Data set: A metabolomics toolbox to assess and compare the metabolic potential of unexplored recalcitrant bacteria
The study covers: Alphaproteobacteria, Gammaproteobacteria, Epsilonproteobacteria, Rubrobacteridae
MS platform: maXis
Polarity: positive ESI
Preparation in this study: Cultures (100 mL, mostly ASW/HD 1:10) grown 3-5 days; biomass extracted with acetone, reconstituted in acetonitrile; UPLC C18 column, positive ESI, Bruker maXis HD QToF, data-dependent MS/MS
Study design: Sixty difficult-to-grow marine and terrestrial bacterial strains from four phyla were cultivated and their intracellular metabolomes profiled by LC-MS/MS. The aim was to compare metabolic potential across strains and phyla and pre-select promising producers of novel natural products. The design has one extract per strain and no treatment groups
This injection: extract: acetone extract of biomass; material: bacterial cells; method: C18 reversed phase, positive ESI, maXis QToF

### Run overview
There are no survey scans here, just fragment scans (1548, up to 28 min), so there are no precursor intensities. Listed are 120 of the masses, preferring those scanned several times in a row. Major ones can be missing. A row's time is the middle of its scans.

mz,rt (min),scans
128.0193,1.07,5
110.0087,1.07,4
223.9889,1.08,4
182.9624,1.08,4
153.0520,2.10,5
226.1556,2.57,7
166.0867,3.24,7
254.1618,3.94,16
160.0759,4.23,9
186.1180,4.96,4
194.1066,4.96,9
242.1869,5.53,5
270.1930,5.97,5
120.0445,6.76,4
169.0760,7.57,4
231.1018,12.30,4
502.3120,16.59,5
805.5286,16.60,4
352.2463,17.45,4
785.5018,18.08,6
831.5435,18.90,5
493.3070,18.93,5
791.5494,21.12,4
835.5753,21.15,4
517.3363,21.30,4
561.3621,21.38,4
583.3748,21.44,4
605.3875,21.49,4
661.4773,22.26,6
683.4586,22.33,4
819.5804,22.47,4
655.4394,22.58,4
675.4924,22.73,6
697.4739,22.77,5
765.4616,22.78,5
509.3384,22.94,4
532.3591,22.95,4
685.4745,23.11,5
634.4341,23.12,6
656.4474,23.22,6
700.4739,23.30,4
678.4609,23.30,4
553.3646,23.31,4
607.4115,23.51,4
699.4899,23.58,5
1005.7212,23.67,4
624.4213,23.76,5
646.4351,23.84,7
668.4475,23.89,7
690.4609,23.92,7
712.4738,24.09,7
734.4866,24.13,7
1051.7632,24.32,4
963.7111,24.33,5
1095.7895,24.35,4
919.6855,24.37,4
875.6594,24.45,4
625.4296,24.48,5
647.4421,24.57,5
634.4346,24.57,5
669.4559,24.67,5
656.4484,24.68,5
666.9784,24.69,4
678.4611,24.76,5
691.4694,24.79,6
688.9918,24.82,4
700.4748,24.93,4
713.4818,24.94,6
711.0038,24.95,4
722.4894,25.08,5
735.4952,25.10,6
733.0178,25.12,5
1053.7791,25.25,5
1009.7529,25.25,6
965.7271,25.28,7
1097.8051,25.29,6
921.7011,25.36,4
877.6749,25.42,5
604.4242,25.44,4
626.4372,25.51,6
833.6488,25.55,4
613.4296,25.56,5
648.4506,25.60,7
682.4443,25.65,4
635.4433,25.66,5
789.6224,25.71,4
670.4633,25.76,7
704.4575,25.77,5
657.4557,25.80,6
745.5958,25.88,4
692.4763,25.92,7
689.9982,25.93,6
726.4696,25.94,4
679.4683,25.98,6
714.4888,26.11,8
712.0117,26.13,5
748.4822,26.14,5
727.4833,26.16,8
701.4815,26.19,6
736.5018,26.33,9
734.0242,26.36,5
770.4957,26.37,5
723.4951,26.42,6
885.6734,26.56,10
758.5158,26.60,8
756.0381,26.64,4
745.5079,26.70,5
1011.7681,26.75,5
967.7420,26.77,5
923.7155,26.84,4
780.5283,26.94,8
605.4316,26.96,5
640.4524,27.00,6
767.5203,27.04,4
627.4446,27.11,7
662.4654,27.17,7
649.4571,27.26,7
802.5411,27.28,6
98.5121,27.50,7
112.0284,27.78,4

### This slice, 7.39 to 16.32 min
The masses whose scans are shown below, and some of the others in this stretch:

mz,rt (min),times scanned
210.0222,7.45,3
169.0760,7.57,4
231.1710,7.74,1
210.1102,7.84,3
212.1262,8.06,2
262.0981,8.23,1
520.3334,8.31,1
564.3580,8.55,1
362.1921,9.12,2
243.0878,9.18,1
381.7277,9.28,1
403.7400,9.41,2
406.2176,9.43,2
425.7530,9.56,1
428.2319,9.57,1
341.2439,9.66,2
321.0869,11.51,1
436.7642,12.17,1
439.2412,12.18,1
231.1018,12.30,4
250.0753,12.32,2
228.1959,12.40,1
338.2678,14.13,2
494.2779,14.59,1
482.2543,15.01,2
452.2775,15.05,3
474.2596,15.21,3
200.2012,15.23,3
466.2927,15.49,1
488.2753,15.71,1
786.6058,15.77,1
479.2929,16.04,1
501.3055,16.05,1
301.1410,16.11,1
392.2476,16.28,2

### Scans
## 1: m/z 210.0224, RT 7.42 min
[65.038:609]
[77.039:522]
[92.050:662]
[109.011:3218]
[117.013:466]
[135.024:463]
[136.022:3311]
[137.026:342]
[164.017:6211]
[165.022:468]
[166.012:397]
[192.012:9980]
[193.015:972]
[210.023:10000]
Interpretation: Ion C9H8NO3S+, likely [M+H]+ of C9H7NO3S; structure open. (p = 0.96).
Possible structures for C9H7NO3S [M+H]+ (probability):
- 17% 2-(2-oxo-1,3-benzothiazol-3-yl)acetic acid, O=C(O)Cn1c(=O)sc2ccccc21
- 9% 2-(2-thiophen-2-yl-1,3-oxazol-4-yl)acetic acid, O=C(O)Cc1coc(-c2cccs2)n1
- 74% other
Peak assignments:
- 210.023: C9H8NO3S+ (precursor)
- 192.012: C9H6NO2S+ (H2O lost)
- 164.017: C8H6NOS+ (CH2O2 lost)
- 136.022: C7H6NS+ (C2H2O3 lost)
- 109.011: C6H5S+
- 92.050: C6H6N+
- 77.039: C6H5+
- 65.038: C5H5+

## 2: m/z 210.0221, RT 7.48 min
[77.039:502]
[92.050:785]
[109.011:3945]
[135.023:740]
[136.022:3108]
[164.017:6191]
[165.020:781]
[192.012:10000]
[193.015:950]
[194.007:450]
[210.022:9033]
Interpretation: Ion C9H8NO3S+, likely [M+H]+ of C9H7NO3S; structure open. (p = 0.96).
Possible structures for C9H7NO3S [M+H]+ (probability):
- 17% 2-(2-oxo-1,3-benzothiazol-3-yl)acetic acid, O=C(O)Cn1c(=O)sc2ccccc21
- 9% 2-(2-thiophen-2-yl-1,3-oxazol-4-yl)acetic acid, O=C(O)Cc1coc(-c2cccs2)n1
- 74% other
Peak assignments:
- 210.022: C9H8NO3S+ (precursor)
- 192.012: C9H6NO2S+ (H2O lost)
- 164.017: C8H6NOS+ (CH2O2 lost)
- 136.022: C7H6NS+ (C2H2O3 lost)
- 109.011: C6H5S+
- 92.050: C6H6N+
- 77.039: C6H5+

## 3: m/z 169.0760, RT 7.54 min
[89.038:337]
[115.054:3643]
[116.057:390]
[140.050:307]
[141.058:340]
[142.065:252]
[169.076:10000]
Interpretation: Level 2: Norharman | C11H8N2 | [M+H]+ | c1ccc2c(c1)[nH]c1cnccc12 Alternative with the same formula: Carboline (c1ccc2c(c1)[nH]c1ncccc12). Class: Organoheterocyclic compounds > Indoles and derivatives.
Peak assignments:
- 169.076: C11H9N2+ (precursor)
- 142.065: C10H8N+ (HCN lost)
- 140.050: C10H6N+ (CH3N lost)
- 115.054: C9H7+ (C2H2N2 lost)
- 89.038: C7H5+ (C4H4N2 lost)

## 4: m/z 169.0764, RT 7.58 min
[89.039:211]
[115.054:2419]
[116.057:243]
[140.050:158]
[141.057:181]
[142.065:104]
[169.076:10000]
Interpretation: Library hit: Norharman; C11H8N2; [M+H]+; c1nccc2c1[nH]c1ccccc12.
Peak assignments:
- 169.076: C11H9N2+ (precursor)
- 142.065: C10H8N+ (HCN lost)
- 140.050: C10H6N+ (CH3N lost)
- 115.054: C9H7+ (C2H2N2 lost)
- 89.039: C7H5+ (C4H4N2 lost)

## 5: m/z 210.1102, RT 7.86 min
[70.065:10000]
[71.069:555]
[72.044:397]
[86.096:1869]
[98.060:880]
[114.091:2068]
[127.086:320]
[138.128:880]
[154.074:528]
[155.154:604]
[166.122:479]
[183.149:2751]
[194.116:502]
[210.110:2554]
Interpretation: Fragments with one fitting formula: 138.128 C9H16N+, 86.096 C5H12N+, 70.065 C4H8N+. Possible markers: 86.096 (leucine or isoleucine immonium), 70.065 (proline immonium). No formula scored well. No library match.

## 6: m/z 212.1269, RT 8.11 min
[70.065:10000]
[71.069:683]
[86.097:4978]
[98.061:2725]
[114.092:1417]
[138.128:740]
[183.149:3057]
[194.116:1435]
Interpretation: Ion formula probably C11H18NO3+. (p = 0.72).
Peak assignments:
- 138.128: C9H16N+ (C2H2O3 lost)
- 114.092: C6H12NO+ (C5H6O2 lost)
- 98.061: C5H8NO+
- 86.097: C5H12N+
- 70.065: C4H8N+

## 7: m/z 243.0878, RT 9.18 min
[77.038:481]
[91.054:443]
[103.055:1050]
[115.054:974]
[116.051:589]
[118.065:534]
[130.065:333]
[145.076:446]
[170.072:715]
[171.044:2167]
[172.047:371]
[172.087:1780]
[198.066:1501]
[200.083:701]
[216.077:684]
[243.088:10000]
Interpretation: Tentatively lumichrome, Cc1cc2nc3[nH]c(=O)[nH]c(=O)c3nc2cc1C (C12H10N4O2, [M+H]+). (p = 0.68).
Possible structures for C12H10N4O2 [M+H]+ (probability):
- 68% lumichrome, Cc1cc2nc3[nH]c(=O)[nH]c(=O)c3nc2cc1C
- 8% Cc1cc2nc3[nH]c(=O)c(=O)[nH]c3nc2cc1C
- 6% 8,9-dimethyl-1H-pyrimido[5,4-c]cinnoline-2,4-dione, Cc1cc2nnc3c(=O)[nH]c(=O)[nH]c3c2cc1C
- 3% 6,9-dimethyl-1H-benzo[g]pteridine-2,4-dione, Cc1ccc(C)c2nc3c(=O)[nH]c(=O)[nH]c3nc12
- 15% other
Peak assignments:
- 243.088: C12H11N4O2+ (precursor)
- 216.077: C11H10N3O2+ (HCN lost)
- 200.083: C11H10N3O+ (HNCO lost)
- 198.066: C11H8N3O+ (CH3NO lost)
- 172.087: C10H10N3+ (C2HNO2 lost)
- 170.072: C10H8N3+ (C2H3NO2 lost)
- 145.076: C9H9N2+ (C3H2N2O2 lost)
- 130.065: C9H8N+
- 118.065: C8H8N+
- 115.054: C9H7+
- 103.055: C8H7+
- 91.054: C7H7+
- 77.038: C6H5+

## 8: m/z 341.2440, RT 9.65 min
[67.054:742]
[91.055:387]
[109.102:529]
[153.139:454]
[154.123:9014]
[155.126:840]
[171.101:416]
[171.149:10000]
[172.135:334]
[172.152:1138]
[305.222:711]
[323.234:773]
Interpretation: Ion C18H33N2O4+, likely [M+H]+ of C18H32N2O4; structure open. (p = 0.87).
Peak assignments:
- 323.234: C18H31N2O3+ (H2O lost)
- 305.222: C18H29N2O2+ (2 H2O lost)
- 171.149: C9H19N2O+
- 171.101: C9H15O3+
- 154.123: C9H16NO+
- 153.139: C9H17N2+
- 109.102: C8H13+
- 67.054: C5H7+

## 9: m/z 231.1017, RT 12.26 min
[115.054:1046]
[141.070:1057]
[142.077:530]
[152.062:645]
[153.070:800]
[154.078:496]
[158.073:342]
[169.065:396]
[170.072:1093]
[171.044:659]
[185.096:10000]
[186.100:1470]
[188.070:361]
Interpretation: The ion is C14H15O3+. (p = 1.00). Likely class: Naphthalenes.
Peak assignments:
- 185.096: C13H13O+ (CH2O2 lost)
- 171.044: C11H7O2+ (C3H8O lost)
- 170.072: C12H10O+•
- 153.070: C12H9+ (C2H6O3 lost)
- 141.070: C11H9+ (C3H6O3 lost)
- 115.054: C9H7+

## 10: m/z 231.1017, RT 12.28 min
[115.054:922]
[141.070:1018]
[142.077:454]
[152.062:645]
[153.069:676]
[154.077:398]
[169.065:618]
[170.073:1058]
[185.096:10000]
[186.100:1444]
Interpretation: The ion is C14H15O3+. (p = 1.00). Likely class: Naphthalenes.
Peak assignments:
- 185.096: C13H13O+ (CH2O2 lost)
- 170.073: C12H10O+•
- 169.065: C12H9O+ (C2H6O2 lost)
- 153.069: C12H9+ (C2H6O3 lost)
- 141.070: C11H9+ (C3H6O3 lost)
- 115.054: C9H7+

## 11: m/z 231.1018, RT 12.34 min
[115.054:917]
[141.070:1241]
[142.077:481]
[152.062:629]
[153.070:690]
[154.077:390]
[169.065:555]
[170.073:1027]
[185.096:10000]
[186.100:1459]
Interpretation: The ion is C14H15O3+. (p = 1.00). Likely class: Naphthalenes.
Peak assignments:
- 185.096: C13H13O+ (CH2O2 lost)
- 170.073: C12H10O+•
- 169.065: C12H9O+ (C2H6O2 lost)
- 153.070: C12H9+ (C2H6O3 lost)
- 141.070: C11H9+ (C3H6O3 lost)
- 115.054: C9H7+

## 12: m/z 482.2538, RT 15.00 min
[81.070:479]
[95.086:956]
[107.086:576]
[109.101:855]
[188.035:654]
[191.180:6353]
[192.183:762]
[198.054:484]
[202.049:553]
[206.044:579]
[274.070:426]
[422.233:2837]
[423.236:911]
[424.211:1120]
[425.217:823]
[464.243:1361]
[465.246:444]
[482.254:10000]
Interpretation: Neutral losses: H2O to 464.243, C2H4O2 to 422.233. Fragments with one fitting formula: 109.101 C8H13+, 107.086 C8H11+, 95.086 C7H11+, 81.070 C6H9+. Tentative formulas, best first: C21H41NO9P+ 0.43. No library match.

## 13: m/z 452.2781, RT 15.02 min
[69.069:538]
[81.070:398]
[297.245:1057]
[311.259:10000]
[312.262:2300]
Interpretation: Fragments are those of a lysophosphatidylethanolamine. Mass fits LPE 16:1, C21H42NO7P, as [M+H]+.
Peak assignments:
- 311.259: C19H35O3+
- 69.069: C5H9+

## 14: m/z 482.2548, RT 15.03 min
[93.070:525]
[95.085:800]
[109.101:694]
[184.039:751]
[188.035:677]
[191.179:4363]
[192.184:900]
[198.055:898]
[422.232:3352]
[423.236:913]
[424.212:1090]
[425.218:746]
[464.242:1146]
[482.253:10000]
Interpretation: Precursor ion composition C28H36NO6+; no structure assigned.
Peak assignments:
- 482.253: C28H36NO6+ (precursor)
- 464.242: C28H34NO5+ (H2O lost)
- 425.218: C25H31NO5+•
- 424.212: C25H30NO5+ (C3H6O lost)
- 422.232: C26H32NO4+ (C2H4O2 lost)
- 198.055: C12H8NO2+
- 191.179: C14H23+
- 188.035: C10H6NO3+
- 184.039: C11H6NO2+
- 109.101: C8H13+
- 95.085: C7H11+
- 93.070: C7H9+

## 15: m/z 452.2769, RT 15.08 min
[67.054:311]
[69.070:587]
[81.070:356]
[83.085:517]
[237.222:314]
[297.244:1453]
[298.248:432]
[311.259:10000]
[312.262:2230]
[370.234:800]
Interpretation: Fragments are those of a lysophosphatidylethanolamine. Mass fits LPE 16:1, C21H42NO7P, as [M+H]+.
Peak assignments:
- 370.234: C16H37NO6P+ (C5H6O lost)
- 311.259: C19H35O3+
- 297.244: C18H33O3+
- 83.085: C6H11+
- 69.070: C5H9+

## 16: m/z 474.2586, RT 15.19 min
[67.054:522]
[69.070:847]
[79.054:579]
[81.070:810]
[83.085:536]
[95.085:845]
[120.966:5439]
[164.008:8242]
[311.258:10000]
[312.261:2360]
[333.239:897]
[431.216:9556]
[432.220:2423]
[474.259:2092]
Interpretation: Ion C21H42NNaO7P+, likely [M+Na]+ of C21H42NO7P; structure open. (p = 0.99). Likely class: Glycerophospholipids.
Peak assignments:
- 474.259: C21H42NNaO7P+ (precursor)
- 431.216: C19H37NaO7P+ (C2H5N lost)
- 333.239: C19H34NaO3+
- 311.258: C19H35O3+
- 164.008: C2H8NNaO4P+
- 95.085: C7H11+
- 83.085: C6H11+
- 81.070: C6H9+
- 79.054: C6H7+
- 69.070: C5H9+
- 67.054: C5H7+

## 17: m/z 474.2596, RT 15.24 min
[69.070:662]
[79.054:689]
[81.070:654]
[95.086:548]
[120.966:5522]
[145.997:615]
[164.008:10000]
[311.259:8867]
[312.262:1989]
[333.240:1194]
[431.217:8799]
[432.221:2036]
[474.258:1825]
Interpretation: Ion C21H42NNaO7P+, likely [M+Na]+ of C21H42NO7P; structure open. (p = 0.99).
Peak assignments:
- 474.258: C21H42NNaO7P+ (precursor)
- 431.217: C19H37NaO7P+ (C2H5N lost)
- 333.240: C19H34NaO3+
- 311.259: C19H35O3+
- 164.008: C2H8NNaO4P+
- 145.997: C2H6NNaO3P+
- 95.086: C7H11+
- 81.070: C6H9+
- 79.054: C6H7+
- 69.070: C5H9+

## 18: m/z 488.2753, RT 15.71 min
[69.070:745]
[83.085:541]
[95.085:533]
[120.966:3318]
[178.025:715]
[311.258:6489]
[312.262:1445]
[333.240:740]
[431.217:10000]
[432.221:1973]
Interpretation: Fragments with one fitting formula: 95.085 C7H11+, 83.085 C6H11+, 69.070 C5H9+. No formula scored well. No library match.

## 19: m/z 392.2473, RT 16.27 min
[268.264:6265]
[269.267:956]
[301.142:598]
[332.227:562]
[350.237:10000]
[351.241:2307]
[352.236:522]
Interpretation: Neutral losses: C2H2O to 350.237. Tentative formulas, best first: C19H38NO5S+ 0.50. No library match.

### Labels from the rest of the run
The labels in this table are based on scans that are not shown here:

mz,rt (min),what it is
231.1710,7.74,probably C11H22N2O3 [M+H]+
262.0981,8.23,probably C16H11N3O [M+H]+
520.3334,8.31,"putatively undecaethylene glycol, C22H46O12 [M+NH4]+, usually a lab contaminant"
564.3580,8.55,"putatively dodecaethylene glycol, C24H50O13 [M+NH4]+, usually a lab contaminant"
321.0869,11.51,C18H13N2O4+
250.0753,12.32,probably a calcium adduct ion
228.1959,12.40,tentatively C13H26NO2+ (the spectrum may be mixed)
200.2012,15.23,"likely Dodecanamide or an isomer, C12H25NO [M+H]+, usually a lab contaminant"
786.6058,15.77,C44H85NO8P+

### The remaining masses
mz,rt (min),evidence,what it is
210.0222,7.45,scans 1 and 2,probably C9H7NO3S [M+H]+
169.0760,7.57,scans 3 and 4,"putatively Norharman or an isomer, C11H8N2 [M+H]+"
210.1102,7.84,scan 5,unknown
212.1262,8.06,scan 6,tentatively C11H18NO3+
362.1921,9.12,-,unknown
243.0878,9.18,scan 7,"tentatively lumichrome, C12H10N4O2 [M+H]+"
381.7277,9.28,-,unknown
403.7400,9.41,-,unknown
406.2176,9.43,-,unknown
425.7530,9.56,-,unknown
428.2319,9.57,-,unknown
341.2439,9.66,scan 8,probably C18H32N2O4 [M+H]+
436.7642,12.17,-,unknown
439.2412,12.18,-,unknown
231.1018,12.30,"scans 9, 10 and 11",C14H15O3+
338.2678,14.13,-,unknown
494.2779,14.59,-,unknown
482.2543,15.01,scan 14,C28H36NO6+
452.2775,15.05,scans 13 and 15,"LPE 16:1, C21H42NO7P [M+H]+"
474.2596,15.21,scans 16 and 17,probably C21H42NO7P [M+Na]+
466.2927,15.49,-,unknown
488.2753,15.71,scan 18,unknown
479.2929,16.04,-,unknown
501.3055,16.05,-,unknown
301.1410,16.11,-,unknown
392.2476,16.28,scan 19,unknown